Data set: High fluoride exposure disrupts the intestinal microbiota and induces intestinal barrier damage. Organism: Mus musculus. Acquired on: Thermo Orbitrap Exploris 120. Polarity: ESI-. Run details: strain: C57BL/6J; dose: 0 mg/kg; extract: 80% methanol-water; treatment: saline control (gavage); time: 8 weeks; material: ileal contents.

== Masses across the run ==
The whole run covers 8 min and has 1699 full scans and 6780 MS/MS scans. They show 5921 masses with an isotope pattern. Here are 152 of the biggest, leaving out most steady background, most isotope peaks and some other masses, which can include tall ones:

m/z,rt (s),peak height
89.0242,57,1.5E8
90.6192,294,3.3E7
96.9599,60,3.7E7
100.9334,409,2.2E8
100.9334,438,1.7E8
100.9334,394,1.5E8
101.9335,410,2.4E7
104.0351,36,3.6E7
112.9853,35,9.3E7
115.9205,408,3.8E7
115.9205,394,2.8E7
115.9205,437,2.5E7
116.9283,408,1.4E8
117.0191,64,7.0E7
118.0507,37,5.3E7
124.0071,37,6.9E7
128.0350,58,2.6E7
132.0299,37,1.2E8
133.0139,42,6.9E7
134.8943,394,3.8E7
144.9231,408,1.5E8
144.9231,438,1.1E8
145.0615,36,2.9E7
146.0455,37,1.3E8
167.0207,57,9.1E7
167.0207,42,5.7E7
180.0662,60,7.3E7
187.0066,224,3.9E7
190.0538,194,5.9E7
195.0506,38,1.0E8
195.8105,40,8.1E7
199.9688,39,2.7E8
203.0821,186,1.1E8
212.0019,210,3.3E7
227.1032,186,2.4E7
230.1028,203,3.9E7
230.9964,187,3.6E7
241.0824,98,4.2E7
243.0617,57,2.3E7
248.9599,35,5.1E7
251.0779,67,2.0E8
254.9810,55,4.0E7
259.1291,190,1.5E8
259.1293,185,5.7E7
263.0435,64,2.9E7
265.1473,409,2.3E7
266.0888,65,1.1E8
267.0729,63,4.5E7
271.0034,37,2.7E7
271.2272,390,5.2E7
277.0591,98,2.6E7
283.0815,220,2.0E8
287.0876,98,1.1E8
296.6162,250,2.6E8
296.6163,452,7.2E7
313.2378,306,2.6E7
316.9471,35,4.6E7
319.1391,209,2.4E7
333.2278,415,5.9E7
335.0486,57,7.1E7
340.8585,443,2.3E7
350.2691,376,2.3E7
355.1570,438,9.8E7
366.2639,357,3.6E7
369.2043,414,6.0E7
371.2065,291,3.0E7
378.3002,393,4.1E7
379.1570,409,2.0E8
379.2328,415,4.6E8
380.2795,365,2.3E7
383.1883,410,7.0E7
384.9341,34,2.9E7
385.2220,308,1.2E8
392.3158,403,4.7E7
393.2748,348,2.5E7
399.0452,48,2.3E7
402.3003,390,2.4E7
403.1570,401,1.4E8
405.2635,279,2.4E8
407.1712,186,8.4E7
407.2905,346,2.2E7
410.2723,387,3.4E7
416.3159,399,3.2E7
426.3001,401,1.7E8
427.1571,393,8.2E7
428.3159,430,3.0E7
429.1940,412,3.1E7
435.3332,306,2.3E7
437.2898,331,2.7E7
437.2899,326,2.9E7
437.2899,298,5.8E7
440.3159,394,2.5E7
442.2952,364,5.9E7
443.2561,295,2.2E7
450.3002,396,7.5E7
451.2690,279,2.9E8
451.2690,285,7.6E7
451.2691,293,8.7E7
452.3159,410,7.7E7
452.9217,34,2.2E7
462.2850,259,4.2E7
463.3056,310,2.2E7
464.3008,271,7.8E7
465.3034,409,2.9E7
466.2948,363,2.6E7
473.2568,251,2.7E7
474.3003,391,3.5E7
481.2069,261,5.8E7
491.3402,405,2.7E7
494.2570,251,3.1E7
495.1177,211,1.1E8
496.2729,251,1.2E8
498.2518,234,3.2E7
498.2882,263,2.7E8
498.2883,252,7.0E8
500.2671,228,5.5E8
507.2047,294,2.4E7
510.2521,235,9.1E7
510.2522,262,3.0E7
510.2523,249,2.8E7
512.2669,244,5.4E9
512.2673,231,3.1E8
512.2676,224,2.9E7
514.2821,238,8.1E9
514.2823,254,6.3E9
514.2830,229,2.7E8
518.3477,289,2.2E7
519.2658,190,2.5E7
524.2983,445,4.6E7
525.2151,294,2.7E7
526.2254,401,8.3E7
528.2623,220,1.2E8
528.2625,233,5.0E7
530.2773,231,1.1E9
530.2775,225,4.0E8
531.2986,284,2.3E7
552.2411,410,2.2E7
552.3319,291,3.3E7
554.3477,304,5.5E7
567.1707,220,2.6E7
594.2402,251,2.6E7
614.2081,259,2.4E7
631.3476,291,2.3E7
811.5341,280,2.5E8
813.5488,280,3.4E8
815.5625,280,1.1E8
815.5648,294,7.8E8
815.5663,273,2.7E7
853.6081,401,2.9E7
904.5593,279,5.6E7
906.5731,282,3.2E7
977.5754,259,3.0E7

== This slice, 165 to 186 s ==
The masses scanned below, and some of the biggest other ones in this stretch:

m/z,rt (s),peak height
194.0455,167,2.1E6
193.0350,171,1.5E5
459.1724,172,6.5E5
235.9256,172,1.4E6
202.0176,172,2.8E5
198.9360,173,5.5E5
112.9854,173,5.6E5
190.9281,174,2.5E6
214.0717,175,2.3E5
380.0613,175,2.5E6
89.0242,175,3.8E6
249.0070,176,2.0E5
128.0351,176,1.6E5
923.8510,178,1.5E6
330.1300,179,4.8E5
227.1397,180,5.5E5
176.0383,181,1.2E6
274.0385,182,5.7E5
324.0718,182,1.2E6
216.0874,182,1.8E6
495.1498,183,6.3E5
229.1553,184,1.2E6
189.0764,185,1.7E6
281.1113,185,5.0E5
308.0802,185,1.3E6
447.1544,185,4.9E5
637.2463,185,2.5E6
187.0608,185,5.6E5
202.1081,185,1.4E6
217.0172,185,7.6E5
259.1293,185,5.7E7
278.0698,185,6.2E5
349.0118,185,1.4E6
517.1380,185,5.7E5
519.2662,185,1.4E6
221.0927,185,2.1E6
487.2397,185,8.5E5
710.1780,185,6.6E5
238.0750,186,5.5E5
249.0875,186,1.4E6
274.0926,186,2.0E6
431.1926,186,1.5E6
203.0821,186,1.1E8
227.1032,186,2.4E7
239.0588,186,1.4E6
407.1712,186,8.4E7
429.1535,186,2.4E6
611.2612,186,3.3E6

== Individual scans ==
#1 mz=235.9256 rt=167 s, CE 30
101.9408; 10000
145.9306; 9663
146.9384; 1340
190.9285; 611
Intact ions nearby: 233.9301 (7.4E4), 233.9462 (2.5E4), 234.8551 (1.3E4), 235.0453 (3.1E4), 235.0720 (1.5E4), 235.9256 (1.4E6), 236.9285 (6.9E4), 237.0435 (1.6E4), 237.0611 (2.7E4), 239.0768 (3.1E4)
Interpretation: Reads as inorganic or metal-containing ion. Estimated probability 0.80.

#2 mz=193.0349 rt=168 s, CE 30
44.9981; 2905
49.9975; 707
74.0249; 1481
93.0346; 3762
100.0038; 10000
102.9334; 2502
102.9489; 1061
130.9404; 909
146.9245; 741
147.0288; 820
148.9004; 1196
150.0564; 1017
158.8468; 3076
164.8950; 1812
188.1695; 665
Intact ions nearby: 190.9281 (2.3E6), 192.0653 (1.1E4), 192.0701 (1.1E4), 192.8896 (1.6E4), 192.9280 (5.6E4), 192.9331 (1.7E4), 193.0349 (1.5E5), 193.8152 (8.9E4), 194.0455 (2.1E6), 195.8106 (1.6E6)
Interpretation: Tentative composition C6H9O7-. Much of the strong signal is not assigned to this ion. The spectrum may be mixed.

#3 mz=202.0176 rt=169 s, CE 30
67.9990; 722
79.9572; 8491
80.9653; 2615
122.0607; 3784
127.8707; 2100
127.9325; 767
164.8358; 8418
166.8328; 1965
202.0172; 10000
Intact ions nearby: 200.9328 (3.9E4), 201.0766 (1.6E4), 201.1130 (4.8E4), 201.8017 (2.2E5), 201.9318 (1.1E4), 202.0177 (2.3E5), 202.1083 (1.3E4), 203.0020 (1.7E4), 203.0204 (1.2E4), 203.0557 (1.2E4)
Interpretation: C7H8NO4S-; most likely C7H9NO4S as [M-H]-. No structure assigned. Estimated probability 0.99.
Fragment ions:
- 80.9653 HO3S-
- 122.0607 C7H8NO- (SO3 lost)
- 202.0172 precursor

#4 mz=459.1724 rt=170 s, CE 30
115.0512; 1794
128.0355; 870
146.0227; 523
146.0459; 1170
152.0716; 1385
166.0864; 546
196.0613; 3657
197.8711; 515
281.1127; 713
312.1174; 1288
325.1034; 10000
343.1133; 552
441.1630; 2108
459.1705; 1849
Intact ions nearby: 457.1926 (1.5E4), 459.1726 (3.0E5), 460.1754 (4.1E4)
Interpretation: C18H27N4O10-; most likely C18H28N4O10 as [M-H]-. No structure assigned. Estimated probability 0.99. Class: Polypeptides.
Fragment ions:
- 115.0512 C4H7N2O2-
- 128.0355 C5H6NO3-
- 146.0459 C5H8NO4-
- 152.0716 C8H10NO2-
- 166.0864 C9H12NO2-
- 196.0613 C9H10NO4-
- 325.1034 C14H17N2O7-
- 343.1133 C14H19N2O8-
- 441.1630 C18H25N4O9- (H2O lost)
- 459.1705 precursor
Possible structures for C18H28N4O10 [M-H]- (probability):
- CC(=O)NCC(=O)NC(CC(=O)O)C(=O)NC(C(=O)NC(CCC(=O)O)C(=O)O)C(C)C 44%
- something else 56%

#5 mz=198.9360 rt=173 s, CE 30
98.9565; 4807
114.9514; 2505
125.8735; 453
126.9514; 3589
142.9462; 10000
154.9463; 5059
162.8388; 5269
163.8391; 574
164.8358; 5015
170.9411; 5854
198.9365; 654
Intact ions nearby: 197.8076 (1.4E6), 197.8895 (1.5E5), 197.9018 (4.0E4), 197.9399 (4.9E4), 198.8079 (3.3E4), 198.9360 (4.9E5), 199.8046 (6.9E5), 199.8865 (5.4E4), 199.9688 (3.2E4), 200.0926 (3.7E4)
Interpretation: Reads as inorganic or metal-containing ion. Estimated probability 0.80.

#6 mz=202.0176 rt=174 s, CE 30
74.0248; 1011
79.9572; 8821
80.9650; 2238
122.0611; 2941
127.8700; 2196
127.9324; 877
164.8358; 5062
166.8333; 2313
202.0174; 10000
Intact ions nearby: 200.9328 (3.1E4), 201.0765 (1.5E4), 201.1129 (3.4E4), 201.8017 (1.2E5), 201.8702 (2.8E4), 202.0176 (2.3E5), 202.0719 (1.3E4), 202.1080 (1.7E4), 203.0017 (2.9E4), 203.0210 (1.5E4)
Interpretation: C7H8NO4S-; most likely C7H9NO4S as [M-H]-. No structure assigned. Estimated probability 0.99.
Fragment ions:
- 74.0248 C2H4NO2-
- 80.9650 HO3S-
- 122.0611 C7H8NO- (SO3 lost)
- 202.0174 precursor

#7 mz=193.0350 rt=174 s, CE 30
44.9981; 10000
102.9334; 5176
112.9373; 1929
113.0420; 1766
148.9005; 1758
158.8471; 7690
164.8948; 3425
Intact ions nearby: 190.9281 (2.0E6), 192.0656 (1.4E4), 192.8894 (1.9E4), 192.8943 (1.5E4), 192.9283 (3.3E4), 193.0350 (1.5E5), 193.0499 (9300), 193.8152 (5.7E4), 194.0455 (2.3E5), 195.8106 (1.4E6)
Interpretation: The ion is C6H9O7-. Much of the strong signal is not assigned to this ion.

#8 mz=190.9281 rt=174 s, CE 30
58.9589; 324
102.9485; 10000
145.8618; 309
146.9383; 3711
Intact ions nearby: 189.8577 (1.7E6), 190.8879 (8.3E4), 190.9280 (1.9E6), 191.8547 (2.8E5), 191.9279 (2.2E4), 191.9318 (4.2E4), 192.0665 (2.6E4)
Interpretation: Reads as inorganic or metal-containing ion. Estimated probability 0.80.

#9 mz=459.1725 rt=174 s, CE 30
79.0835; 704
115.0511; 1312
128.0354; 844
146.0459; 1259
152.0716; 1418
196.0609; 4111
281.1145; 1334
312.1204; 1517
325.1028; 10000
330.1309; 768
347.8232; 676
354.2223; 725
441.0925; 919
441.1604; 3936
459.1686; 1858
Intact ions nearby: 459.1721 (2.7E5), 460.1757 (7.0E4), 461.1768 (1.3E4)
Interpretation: C18H27N4O10-; most likely C18H28N4O10 as [M-H]-. No structure assigned. Estimated probability 0.98. Class: Polypeptides.
Fragment ions:
- 115.0511 C4H7N2O2-
- 128.0354 C5H6NO3-
- 146.0459 C5H8NO4-
- 152.0716 C8H10NO2-
- 196.0609 C9H10NO4-
- 281.1145 C13H17N2O5-
- 312.1204 C13H18N3O6-
- 325.1028 C14H17N2O7-
- 459.1686 precursor
Possible structures for C18H28N4O10 [M-H]- (probability):
- CC(=O)NCC(=O)NC(CC(=O)O)C(=O)NC(C(=O)NC(CCC(=O)O)C(=O)O)C(C)C 44%
- something else 56%

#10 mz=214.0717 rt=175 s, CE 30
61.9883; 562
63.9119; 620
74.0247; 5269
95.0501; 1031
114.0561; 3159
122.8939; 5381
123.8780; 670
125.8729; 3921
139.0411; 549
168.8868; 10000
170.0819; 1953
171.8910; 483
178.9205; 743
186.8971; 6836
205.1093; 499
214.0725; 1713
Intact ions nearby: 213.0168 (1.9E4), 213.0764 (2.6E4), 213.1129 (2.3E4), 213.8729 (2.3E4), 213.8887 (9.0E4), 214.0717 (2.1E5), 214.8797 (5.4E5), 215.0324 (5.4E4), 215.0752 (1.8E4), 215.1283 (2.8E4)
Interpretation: C9H12NO5-; most likely C9H13NO5 as [M-H]-. No structure assigned. Much of the strong signal is not assigned to this ion.

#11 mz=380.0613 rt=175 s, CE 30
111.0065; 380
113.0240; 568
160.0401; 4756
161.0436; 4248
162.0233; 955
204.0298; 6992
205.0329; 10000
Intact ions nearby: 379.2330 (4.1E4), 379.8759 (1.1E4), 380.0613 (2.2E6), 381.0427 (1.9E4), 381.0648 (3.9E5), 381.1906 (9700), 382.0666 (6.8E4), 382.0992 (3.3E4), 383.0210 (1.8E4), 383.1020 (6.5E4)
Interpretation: The ion is C16H14NO10-. This scan alone may not settle the call. Much of the strong signal is not assigned to this ion.

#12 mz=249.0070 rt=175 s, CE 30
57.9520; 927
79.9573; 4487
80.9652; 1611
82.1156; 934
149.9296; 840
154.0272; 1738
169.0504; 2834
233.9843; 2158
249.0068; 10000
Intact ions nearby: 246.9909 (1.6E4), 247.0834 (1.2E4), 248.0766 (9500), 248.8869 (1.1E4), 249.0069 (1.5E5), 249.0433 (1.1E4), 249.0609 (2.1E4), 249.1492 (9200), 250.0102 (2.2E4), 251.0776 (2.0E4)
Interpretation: The ion is C8H9O7S-. Estimated probability 1.00. Class: Organic sulfuric acids and derivatives.
Fragment ions:
- 80.9652 HO3S-
- 154.0272 C7H6O4-•
- 169.0504 C8H9O4- (SO3 lost)
- 233.9843 C7H6O7S-•
- 249.0068 precursor

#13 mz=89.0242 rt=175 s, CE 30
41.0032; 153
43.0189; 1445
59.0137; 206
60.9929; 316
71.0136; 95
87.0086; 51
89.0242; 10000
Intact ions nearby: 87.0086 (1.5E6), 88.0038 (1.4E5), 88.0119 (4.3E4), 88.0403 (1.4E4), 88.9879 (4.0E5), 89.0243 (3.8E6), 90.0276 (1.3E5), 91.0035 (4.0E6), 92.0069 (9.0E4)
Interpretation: The ion is C3H5O3-. Possibly formed in the source. Estimated probability 1.00.
Fragment ions:
- 41.0032 C2HO- (CH4O2 lost)
- 43.0189 C2H3O- (CH2O2 lost)
- 59.0137 C2H3O2- (CH2O lost)
- 60.9929 CHO3- (C2H4 lost)
- 71.0136 C3H3O2- (H2O lost)
- 89.0242 precursor

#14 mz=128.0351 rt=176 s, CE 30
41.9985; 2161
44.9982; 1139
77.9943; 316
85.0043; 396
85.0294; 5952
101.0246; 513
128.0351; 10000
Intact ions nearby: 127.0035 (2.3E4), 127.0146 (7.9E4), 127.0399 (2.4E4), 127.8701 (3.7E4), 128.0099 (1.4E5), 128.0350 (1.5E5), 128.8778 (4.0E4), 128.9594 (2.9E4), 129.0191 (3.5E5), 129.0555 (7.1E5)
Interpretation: The ion is C5H6NO3-. Possibly formed in the source. Estimated probability 1.00.
Fragment ions:
- 41.9985 CNO- (C4H6O2 lost)
- 44.9982 CHO2- (C4H5NO lost)
- 85.0294 C4H5O2- (HNCO lost)
- 101.0246 C4H5O3- (HCN lost)
- 128.0351 precursor

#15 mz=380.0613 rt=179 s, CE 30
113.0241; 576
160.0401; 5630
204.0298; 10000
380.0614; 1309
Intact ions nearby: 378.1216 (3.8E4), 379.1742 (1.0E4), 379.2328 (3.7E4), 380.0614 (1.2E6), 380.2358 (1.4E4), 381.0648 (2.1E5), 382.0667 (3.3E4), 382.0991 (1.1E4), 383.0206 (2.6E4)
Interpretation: C16H14NO10-; most likely C16H15NO10 as [M-H]-. No structure assigned. Estimated probability 0.99. Class: Organooxygen compounds.
Fragment ions:
- 113.0241 C5H5O3-
- 160.0401 C9H6NO2-
- 204.0298 C10H6NO4-
- 380.0614 precursor

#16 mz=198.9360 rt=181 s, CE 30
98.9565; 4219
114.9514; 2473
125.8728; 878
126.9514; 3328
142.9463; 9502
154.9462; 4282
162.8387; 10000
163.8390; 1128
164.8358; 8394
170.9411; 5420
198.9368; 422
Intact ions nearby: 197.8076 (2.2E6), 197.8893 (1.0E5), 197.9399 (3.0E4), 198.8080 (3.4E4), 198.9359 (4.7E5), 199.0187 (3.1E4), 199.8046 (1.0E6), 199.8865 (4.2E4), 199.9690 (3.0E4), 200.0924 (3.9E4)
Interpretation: Reads as inorganic or metal-containing ion. Estimated probability 0.80.

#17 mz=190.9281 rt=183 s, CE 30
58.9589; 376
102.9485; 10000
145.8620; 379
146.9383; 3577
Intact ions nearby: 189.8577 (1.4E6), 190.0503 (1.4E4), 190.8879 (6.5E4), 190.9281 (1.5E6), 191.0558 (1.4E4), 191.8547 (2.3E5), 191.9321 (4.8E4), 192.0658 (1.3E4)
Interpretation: Reads as inorganic or metal-containing ion. Estimated probability 0.80.

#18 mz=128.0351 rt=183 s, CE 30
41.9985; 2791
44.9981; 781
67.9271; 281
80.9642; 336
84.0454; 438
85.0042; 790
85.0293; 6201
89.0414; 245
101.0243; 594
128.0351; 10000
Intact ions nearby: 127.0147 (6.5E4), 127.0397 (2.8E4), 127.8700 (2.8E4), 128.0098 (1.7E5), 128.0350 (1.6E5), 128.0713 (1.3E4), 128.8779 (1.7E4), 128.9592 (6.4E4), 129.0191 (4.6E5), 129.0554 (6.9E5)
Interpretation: The ion is C5H6NO3-. Possibly formed in the source. Estimated probability 1.00.
Fragment ions:
- 41.9985 CNO- (C4H6O2 lost)
- 44.9981 CHO2- (C4H5NO lost)
- 84.0454 C4H6NO- (CO2 lost)
- 85.0293 C4H5O2- (HNCO lost)
- 101.0243 C4H5O3- (HCN lost)
- 128.0351 precursor

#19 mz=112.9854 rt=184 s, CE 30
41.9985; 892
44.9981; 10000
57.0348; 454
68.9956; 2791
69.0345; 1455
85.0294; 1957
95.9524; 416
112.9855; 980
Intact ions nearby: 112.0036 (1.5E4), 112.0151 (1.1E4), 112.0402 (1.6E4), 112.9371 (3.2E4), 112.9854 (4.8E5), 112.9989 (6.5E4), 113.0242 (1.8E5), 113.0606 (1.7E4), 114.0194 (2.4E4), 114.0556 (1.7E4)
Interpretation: C2F3O2-; most likely C2HF3O2 as [M-H]-. No structure assigned. Much of the strong signal is not assigned to this ion.

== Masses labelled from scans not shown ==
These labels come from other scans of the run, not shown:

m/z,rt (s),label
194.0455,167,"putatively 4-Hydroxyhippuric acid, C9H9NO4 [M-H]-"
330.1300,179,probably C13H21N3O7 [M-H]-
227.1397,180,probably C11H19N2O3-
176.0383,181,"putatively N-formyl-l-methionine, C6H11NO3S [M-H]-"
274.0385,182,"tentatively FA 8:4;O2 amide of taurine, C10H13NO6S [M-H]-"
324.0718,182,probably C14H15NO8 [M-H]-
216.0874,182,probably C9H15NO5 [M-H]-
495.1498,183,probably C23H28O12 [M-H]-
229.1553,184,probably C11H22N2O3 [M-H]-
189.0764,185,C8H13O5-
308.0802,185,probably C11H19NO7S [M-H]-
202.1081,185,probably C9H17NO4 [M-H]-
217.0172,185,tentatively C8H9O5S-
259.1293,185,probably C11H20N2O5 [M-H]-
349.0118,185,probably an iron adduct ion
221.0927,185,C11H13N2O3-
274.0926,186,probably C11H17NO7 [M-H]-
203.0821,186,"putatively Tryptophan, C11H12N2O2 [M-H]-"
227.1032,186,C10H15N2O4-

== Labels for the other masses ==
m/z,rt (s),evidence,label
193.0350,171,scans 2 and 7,tentatively C6H9O7- (the spectrum may be mixed)
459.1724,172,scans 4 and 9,probably C18H28N4O10 [M-H]-
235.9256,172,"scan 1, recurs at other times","probably an inorganic or metal-containing ion (perhaps background, or a peak's tail)"
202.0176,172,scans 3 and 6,probably C7H9NO4S [M-H]-
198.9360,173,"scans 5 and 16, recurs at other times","probably an inorganic or metal-containing ion (perhaps background, or a peak's tail)"
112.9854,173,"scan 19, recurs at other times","probably C2HF3O2 [M-H]- (the spectrum may be mixed) (perhaps background, or a peak's tail)"
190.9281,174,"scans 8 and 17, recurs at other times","probably an inorganic or metal-containing ion (perhaps background, or a peak's tail)"
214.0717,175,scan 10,probably C9H13NO5 [M-H]- (the spectrum may be mixed)
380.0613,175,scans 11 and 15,probably C16H15NO10 [M-H]-
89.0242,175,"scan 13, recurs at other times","C3H5O3- (perhaps background, or a peak's tail)"
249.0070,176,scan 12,C8H9O7S-
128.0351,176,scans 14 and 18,C5H6NO3-
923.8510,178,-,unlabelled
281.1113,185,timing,probably [M+Na-2H]- of the molecule that gives 259.1293 (C11H20N2O5)
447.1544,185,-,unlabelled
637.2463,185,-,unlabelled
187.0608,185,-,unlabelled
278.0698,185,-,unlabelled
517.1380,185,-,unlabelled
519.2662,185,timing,probably [2M-H]- of the molecule that gives 259.1293 (C11H20N2O5)
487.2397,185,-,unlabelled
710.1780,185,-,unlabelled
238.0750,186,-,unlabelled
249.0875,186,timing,probably [M+HCOO]- of the molecule that gives 203.0821 (putatively Tryptophan)
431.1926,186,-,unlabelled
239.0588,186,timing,probably [M+Cl]- of the molecule that gives 203.0821 (putatively Tryptophan)
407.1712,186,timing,probably [2M-H]- of the molecule that gives 203.0821 (putatively Tryptophan)
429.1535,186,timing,probably [2M+Na-2H]- of the molecule that gives 203.0821 (putatively Tryptophan)
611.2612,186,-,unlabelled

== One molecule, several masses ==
- At 185 s, 3 masses probably come from one molecule, C11H20N2O5: 259.1293 [M-H]-, 281.1113 [M+Na-2H]- and 519.2662 [2M-H]-.
- At 186 s, 5 masses probably come from one molecule, putatively Tryptophan (C11H12N2O2): 203.0821 [M-H]-, 249.0875 [M+HCOO]-, 239.0588 [M+Cl]-, 407.1712 [2M-H]- and 429.1535 [2M+Na-2H]-.